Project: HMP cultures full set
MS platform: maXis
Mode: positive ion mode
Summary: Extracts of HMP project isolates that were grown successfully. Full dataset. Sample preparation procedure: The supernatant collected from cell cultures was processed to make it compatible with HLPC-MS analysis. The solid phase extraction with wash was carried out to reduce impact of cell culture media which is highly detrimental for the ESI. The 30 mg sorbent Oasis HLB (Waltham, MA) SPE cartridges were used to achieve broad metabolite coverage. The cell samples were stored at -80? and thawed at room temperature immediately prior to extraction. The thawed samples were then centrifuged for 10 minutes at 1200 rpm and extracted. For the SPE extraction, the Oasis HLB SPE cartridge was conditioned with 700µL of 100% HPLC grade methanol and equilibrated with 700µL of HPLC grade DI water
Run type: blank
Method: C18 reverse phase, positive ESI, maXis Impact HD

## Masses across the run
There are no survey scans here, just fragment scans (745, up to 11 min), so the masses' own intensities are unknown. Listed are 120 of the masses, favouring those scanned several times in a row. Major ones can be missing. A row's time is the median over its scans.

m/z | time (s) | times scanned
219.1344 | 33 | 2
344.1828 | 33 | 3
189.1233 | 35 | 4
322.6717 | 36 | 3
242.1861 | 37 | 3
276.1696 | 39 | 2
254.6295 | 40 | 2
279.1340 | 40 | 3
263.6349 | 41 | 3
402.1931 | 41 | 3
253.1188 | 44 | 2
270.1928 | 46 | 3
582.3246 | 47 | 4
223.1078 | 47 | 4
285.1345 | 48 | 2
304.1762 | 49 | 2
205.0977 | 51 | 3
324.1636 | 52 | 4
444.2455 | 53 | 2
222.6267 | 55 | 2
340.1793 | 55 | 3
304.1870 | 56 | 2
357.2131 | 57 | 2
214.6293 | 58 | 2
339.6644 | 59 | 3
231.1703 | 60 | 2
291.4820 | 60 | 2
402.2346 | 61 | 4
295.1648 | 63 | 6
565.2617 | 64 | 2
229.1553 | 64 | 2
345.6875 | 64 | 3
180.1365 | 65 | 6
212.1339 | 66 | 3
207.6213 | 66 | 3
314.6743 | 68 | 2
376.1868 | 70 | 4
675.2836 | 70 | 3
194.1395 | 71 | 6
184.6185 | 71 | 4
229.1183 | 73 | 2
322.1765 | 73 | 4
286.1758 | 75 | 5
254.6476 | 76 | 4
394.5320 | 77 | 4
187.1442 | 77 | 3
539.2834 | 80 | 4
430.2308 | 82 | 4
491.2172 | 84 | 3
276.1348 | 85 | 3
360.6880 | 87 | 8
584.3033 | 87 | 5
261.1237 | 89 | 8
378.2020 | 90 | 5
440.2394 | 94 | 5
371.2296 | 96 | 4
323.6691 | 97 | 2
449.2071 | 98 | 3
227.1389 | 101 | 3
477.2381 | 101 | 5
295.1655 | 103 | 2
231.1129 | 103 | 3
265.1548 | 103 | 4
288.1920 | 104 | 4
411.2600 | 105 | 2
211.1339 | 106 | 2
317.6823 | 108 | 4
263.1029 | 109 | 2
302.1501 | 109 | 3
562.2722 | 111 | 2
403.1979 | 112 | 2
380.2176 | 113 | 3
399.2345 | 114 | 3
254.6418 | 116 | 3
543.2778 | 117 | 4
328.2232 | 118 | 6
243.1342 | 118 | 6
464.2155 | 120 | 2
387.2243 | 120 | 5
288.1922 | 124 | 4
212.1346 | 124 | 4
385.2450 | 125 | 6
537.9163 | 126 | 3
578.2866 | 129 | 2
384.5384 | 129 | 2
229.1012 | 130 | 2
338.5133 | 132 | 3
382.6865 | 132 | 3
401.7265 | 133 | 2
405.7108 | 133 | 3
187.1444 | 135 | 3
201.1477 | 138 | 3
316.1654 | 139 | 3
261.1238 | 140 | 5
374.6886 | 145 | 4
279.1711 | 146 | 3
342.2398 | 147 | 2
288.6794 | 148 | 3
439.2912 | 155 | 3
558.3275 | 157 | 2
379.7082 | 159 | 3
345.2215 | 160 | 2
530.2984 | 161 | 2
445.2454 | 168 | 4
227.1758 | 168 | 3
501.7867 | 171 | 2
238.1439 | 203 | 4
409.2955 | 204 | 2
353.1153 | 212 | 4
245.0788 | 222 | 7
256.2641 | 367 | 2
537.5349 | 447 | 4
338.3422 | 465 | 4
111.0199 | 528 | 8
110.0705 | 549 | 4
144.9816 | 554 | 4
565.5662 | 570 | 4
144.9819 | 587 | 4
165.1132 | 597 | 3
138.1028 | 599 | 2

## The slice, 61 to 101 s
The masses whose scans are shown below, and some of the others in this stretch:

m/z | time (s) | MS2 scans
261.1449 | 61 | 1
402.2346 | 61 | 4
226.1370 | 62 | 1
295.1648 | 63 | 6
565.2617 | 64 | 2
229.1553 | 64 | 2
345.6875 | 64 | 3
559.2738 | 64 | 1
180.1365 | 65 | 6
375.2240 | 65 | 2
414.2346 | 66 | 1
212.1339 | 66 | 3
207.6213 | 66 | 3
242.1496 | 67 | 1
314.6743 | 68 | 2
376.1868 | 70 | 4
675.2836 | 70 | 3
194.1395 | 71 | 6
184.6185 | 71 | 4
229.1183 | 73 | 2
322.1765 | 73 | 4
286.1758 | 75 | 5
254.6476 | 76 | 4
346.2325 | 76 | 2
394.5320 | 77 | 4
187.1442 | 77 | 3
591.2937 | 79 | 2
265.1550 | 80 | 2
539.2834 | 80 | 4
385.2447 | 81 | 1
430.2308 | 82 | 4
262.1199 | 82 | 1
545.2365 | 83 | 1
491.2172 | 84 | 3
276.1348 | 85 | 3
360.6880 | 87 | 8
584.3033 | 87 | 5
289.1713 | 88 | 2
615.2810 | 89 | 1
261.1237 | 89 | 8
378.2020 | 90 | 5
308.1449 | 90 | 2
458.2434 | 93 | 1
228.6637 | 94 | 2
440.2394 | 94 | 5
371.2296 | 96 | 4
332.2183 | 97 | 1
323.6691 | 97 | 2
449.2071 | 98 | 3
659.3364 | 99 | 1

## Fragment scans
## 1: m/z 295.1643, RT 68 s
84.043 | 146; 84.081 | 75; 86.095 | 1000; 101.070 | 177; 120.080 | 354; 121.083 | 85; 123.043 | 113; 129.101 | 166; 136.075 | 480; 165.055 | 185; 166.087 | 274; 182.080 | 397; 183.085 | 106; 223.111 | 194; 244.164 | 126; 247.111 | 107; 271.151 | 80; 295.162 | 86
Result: [M+H]+ of C15H22N2O4; probably H-Leu-Tyr-OH, CC(C)CC(N)C(=O)NC(Cc1ccc(O)cc1)C(=O)O or a near isomer. Class: Carboxylic acids and derivatives.
Structure candidates for C15H22N2O4 [M+H]+, most likely first:
H-Leu-Tyr-OH, CC(C)CC(N)C(=O)NC(Cc1ccc(O)cc1)C(=O)O 0.32
Ile-Tyr, CCC(C)C(N)C(=O)NC(Cc1ccc(O)cc1)C(=O)O 0.11
other 0.57
Peak formulas, by exact mass:
84.043 C4H6NO+
84.081 C5H10N+
86.095 C5H12N+
101.070 C4H9N2O+
120.080 C8H10N+
123.043 C7H7O2+
129.101 C6H13N2O+
136.075 C8H10NO+
165.055 C9H9O3+
166.087 C9H12NO2+
182.080 C9H12NO3+
295.162 C15H23N2O4+ (precursor)

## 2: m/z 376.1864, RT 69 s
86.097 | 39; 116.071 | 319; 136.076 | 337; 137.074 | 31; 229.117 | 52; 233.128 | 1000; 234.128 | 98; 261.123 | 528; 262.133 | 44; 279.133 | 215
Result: [M+H]+ of C19H25N3O5; probably Pro-Tyr-Pro, O=C(NC(Cc1ccc(O)cc1)C(=O)N1CCCC1C(=O)O)C1CCCN1 or a near isomer.
Peak formulas, by exact mass:
116.071 C5H10NO2+
136.076 C8H10NO+
229.117 C10H17N2O4+
233.128 C13H17N2O2+
234.128 C17H16N+
261.123 C14H17N2O3+
262.133 C17H16N3+
279.133 C14H19N2O4+ (C5H7NO lost)

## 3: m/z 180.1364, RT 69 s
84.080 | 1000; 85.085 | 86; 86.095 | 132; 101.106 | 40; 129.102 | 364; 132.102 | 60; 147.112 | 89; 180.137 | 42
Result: By mass alone: 132.102 C6H14NO2+, 86.095 C5H12N+, 84.080 C5H10N+.

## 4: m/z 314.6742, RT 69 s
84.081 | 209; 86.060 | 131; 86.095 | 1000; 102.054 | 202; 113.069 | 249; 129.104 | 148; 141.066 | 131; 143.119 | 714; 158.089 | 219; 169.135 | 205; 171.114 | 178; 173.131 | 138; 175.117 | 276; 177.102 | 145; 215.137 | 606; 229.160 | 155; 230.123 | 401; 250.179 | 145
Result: By mass alone: 102.054 C4H8NO2+, 86.095 C5H12N+, 86.060 C4H8NO+, 84.081 C5H10N+.

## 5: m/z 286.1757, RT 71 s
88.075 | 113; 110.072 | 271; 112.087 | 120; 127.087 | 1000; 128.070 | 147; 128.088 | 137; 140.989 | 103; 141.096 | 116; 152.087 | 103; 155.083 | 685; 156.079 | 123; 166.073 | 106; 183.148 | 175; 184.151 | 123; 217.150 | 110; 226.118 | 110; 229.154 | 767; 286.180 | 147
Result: Likely formula C13H23N3O4 ([M+H]+, ion C13H24N3O4+).
Peak formulas, by exact mass:
88.075 C4H10NO+
110.072 C5H8N3+
112.087 C5H10N3+
127.087 C6H11N2O+
128.070 C6H10NO2+
166.073 C8H10N2O2+•
183.148 C10H19N2O+
226.118 C10H16N3O3+ (C3H8O lost)
229.154 C11H21N2O3+ (C2H3NO lost)

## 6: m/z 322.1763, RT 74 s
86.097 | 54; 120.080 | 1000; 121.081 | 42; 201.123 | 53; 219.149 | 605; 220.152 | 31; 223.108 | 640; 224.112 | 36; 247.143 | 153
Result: [M+H]+ of C16H23N3O4; probably Val-Phe-Gly, CC(C)C(N)C(=O)NC(Cc1ccccc1)C(=O)NCC(=O)O or a near isomer.
Peak formulas, by exact mass:
86.097 C5H12N+
120.080 C8H10N+
201.123 C9H17N2O3+
219.149 C13H19N2O+
223.108 C11H15N2O3+ (C5H9NO lost)
247.143 C14H19N2O2+ (C2H5NO2 lost)

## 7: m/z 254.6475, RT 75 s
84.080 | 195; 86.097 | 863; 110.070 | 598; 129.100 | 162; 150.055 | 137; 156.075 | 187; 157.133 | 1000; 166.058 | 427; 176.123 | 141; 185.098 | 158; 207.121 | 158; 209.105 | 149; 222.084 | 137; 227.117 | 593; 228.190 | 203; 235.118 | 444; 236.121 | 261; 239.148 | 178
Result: No confident match or formula.

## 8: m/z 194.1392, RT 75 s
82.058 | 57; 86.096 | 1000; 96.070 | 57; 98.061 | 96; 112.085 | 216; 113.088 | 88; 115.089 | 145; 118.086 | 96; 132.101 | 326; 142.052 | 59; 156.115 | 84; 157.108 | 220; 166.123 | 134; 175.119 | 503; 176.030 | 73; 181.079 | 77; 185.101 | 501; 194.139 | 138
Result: Likely formula C8H19NO4 ([M+H]+, ion C8H20NO4+). This scan alone may not settle the call.
Peak formulas, by exact mass:
86.096 C5H12N+
118.086 C5H12NO2+ (C3H8O2 lost)
132.101 C6H14NO2+ (C2H6O2 lost)
194.139 C8H20NO4+ (precursor)

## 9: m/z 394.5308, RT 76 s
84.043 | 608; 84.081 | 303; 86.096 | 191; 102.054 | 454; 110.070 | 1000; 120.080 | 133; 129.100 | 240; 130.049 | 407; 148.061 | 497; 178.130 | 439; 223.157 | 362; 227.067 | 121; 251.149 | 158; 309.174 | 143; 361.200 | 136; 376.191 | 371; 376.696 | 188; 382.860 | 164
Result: By mass alone: 130.049 C5H8NO3+, 120.080 C8H10N+, 102.054 C4H8NO2+, 86.096 C5H12N+, 84.081 C5H10N+.

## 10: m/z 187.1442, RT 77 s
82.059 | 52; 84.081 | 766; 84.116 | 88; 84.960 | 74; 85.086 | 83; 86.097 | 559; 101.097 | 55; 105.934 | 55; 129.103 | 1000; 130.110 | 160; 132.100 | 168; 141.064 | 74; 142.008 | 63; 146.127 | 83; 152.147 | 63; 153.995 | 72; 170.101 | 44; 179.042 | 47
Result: Likely formula C9H18N2O2 ([M+H]+, ion C9H19N2O2+). This scan alone may not settle the call.
Peak formulas, by exact mass:
84.081 C5H10N+
86.097 C5H12N+
129.103 C6H13N2O+ (C3H6O lost)
132.100 C6H14NO2+ (C3H5N lost)

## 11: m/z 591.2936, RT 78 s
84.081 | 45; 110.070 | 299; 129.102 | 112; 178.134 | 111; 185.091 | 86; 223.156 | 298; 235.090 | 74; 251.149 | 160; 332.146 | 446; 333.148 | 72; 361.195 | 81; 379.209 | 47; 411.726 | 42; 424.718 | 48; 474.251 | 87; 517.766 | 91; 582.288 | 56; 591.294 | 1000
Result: By mass alone: 84.081 C5H10N+.

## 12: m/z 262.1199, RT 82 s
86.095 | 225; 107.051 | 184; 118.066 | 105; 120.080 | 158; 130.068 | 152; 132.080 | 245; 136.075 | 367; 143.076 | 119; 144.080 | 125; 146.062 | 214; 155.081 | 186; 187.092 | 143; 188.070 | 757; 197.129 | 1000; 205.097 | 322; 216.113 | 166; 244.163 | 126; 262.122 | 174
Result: Composition C13H16N3O3+; not identified further. Class: Carboxylic acids and derivatives.
Peak formulas, by exact mass:
86.095 C5H12N+
118.066 C8H8N+
120.080 C8H10N+
132.080 C9H10N+
136.075 C8H10NO+
144.080 C10H10N+
155.081 C7H11N2O2+
188.070 C11H10NO2+ (C2H6N2O lost)
205.097 C11H13N2O2+ (C2H3NO lost)
216.113 C12H14N3O+ (CH2O2 lost)

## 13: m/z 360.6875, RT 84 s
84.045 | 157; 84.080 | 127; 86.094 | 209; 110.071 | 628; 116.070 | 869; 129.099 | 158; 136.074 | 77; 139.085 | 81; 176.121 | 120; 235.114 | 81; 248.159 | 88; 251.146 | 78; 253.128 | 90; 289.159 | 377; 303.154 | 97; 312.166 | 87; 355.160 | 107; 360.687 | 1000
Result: By mass alone: 116.070 C5H10NO2+, 84.080 C5H10N+.

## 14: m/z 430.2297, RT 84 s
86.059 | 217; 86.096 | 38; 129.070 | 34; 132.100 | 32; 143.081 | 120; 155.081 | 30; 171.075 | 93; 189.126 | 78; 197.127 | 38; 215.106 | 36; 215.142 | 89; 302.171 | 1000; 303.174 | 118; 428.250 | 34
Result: Likely formula C18H31N5O7 ([M+H]+, ion C18H32N5O7+). Class: Carboxylic acids and derivatives. This scan alone may not settle the call.
Structure candidates for C18H31N5O7 [M+H]+, most likely first:
CC(C)CC(NC(=O)CN)C(=O)N1CC(O)CC1C(=O)NCC(=O)NC(C)C(=O)O (in silico) 0.08
CCC(C)C(NC(=O)CN)C(=O)N1CC(O)CC1C(=O)NCC(=O)NC(C)C(=O)O (in silico) 0.03
other 0.89
Peak formulas, by exact mass:
86.059 C4H8NO+
143.081 C6H11N2O2+
189.126 C13H17O+
215.142 C15H19O+
302.171 C13H24N3O5+

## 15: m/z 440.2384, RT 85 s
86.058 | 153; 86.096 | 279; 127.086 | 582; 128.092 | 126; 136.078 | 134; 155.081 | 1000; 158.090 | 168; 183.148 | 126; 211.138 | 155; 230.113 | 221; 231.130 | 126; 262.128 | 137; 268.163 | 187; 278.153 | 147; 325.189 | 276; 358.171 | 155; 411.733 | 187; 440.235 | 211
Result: By mass alone: 86.096 C5H12N+.

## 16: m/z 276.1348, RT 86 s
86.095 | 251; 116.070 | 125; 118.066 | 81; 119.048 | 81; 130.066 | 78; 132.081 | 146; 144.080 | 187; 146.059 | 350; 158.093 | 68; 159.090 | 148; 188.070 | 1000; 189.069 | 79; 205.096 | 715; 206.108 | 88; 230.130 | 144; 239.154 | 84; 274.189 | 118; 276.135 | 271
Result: Tentatively Alanyl-tryptophan, CC(N)C(=O)NC(Cc1c[nH]c2ccccc12)C(=O)O or a related isomer (C14H17N3O3, [M+H]+).
Peak formulas, by exact mass:
116.070 C5H10NO2+
119.048 C8H7O+
132.081 C9H10N+
144.080 C10H10N+
146.059 C9H8NO+
159.090 C10H11N2+
188.070 C11H10NO2+ (C3H8N2O lost)
205.096 C11H13N2O2+ (C3H5NO lost)
230.130 C13H16N3O+ (CH2O2 lost)
276.135 C14H18N3O3+ (precursor)

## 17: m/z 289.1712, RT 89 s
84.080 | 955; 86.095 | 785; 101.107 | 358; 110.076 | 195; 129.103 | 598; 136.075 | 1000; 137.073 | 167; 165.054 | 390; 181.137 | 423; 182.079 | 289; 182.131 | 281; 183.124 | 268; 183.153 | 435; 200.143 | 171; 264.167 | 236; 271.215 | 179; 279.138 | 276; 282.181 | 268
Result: By mass alone: 129.103 C6H13N2O+, 101.107 C5H13N2+, 84.080 C5H10N+.

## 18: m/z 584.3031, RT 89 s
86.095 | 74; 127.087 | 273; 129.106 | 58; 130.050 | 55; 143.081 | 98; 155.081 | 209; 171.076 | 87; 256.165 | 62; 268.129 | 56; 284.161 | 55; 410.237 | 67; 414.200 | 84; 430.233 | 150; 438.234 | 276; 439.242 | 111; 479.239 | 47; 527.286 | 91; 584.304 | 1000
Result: Likely formula C25H41N7O9 ([M+H]+, ion C25H42N7O9+).
Peak formulas, by exact mass:
86.095 C5H12N+
127.087 C6H11N2O+
130.050 C5H8NO3+
143.081 C6H11N2O2+
155.081 C7H11N2O2+
171.076 C7H11N2O3+
256.165 C12H22N3O3+
430.233 C23H32N3O5+
438.234 C20H32N5O6+
584.304 C25H42N7O9+ (precursor)

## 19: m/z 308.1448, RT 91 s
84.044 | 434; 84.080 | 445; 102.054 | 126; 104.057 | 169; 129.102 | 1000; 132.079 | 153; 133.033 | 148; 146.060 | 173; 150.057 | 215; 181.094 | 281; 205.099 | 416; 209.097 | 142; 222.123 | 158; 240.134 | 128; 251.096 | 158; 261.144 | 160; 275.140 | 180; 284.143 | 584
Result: By mass alone: 102.054 C4H8NO2+, 84.080 C5H10N+, 84.044 C4H6NO+.

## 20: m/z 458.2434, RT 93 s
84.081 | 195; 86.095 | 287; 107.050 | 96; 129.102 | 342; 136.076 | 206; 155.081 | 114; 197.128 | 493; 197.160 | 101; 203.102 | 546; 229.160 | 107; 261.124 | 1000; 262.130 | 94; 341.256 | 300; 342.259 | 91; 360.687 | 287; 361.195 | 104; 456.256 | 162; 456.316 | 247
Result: By mass alone: 136.076 C8H10NO+, 129.102 C6H13N2O+, 107.050 C7H7O+, 86.095 C5H12N+, 84.081 C5H10N+.

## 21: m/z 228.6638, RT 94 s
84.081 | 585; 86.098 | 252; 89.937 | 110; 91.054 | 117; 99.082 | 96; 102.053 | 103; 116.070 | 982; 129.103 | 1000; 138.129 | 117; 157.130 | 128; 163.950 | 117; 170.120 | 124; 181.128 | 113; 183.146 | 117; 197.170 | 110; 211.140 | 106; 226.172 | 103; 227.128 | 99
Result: Not annotated.

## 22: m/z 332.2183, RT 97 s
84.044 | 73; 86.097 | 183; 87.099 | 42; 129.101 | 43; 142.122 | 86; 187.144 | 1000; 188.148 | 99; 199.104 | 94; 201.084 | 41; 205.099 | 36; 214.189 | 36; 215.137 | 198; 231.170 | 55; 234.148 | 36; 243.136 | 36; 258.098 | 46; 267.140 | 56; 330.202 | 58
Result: Likely formula C15H29N3O5 ([M+H]+, ion C15H30N3O5+).
Peak formulas, by exact mass:
84.044 C4H6NO+
86.097 C5H12N+
129.101 C6H13N2O+
142.122 C8H16NO+
187.144 C9H19N2O2+
215.137 C10H19N2O3+
231.170 C11H23N2O3+

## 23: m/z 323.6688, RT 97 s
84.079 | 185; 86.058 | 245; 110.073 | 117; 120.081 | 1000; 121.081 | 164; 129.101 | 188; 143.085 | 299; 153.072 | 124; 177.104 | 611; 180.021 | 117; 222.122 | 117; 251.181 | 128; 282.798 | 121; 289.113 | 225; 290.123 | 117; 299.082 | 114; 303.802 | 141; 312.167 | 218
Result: By mass alone: 120.081 C8H10N+.

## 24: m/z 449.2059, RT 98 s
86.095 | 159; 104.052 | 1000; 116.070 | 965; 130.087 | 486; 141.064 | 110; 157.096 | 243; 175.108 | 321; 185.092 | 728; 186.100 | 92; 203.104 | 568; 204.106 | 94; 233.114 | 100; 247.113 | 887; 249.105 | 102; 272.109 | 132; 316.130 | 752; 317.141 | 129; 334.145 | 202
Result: [M+H]+ of C18H32N4O7S; probably CSCCC(NC(=O)C(NC(=O)C(N)C(C)O)C(C)O)C(=O)N1CCCC1C(=O)O or a near isomer.
Peak formulas, by exact mass:
86.095 C5H12N+
104.052 C4H10NS+
116.070 C5H10NO2+
130.087 C6H12NO2+
141.064 C6H9N2O2+
157.096 C7H13N2O2+
175.108 C7H15N2O3+
185.092 C8H13N2O3+
203.104 C11H13N3O+•
233.114 C12H15N3O2+•
247.113 C15H19OS+
249.105 C9H17N2O6+
272.109 C16H18NOS+

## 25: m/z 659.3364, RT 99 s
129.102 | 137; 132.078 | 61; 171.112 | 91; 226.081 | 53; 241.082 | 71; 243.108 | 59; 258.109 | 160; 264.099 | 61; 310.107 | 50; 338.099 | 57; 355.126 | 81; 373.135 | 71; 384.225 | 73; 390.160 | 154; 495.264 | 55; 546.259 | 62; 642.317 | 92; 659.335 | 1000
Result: Likely formula C27H46N8O11 ([M+H]+, ion C27H47N8O11+). Class: Polypeptides. This scan alone may not settle the call.
Peak formulas, by exact mass:
129.102 C6H13N2O+
171.112 C8H15N2O2+
373.135 C14H21N4O8+
390.160 C14H24N5O8+
546.259 C22H38N6O10+•
659.335 C27H47N8O11+ (precursor)

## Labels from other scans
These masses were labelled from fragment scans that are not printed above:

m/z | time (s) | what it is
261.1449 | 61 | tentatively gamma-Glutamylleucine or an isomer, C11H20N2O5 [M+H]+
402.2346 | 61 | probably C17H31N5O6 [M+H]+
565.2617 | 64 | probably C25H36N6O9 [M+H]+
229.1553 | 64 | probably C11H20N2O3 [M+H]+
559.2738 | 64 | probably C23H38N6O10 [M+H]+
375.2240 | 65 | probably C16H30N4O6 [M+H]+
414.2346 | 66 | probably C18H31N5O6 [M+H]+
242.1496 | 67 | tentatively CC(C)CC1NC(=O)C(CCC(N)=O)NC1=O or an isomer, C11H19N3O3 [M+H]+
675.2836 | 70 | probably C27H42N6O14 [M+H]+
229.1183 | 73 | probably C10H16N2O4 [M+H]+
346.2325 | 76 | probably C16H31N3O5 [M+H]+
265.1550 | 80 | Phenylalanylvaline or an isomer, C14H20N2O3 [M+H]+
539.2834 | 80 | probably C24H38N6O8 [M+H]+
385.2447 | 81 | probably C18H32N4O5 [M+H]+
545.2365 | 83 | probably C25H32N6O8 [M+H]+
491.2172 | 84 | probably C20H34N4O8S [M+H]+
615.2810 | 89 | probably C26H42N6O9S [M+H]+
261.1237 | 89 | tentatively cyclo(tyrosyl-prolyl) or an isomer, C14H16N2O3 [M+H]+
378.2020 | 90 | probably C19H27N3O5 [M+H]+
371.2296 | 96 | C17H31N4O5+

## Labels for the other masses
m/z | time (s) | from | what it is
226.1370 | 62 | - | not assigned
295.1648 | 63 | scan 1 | likely H-Leu-Tyr-OH or an isomer, C15H22N2O4 [M+H]+
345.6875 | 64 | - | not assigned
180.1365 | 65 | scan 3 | not assigned
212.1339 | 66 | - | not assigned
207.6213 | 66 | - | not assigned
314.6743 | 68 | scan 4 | not assigned
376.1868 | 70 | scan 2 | likely Pro-Tyr-Pro or an isomer, C19H25N3O5 [M+H]+
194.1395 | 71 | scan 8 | probably C8H19NO4 [M+H]+
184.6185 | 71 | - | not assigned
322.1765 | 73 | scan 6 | likely Val-Phe-Gly or an isomer, C16H23N3O4 [M+H]+
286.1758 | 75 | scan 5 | probably C13H23N3O4 [M+H]+
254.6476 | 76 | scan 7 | not assigned
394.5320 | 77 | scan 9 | not assigned
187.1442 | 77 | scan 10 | probably C9H18N2O2 [M+H]+
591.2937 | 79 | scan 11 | not assigned
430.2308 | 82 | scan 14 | probably C18H31N5O7 [M+H]+
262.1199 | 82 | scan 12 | C13H16N3O3+
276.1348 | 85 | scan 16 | tentatively Alanyl-tryptophan or an isomer, C14H17N3O3 [M+H]+
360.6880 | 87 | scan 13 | not assigned
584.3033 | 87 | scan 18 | probably C25H41N7O9 [M+H]+
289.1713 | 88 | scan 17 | not assigned
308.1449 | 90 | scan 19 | not assigned
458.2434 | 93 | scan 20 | not assigned
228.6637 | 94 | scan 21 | not assigned
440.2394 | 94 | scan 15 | not assigned
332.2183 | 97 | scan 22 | probably C15H29N3O5 [M+H]+
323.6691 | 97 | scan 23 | not assigned
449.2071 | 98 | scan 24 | likely CSCCC(NC(=O)C(NC(=O)C(N)C(C)O)C(C)O)C(=O)N1CCCC1C(=O)O or an isomer, C18H32N4O7S [M+H]+
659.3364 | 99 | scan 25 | probably C27H46N8O11 [M+H]+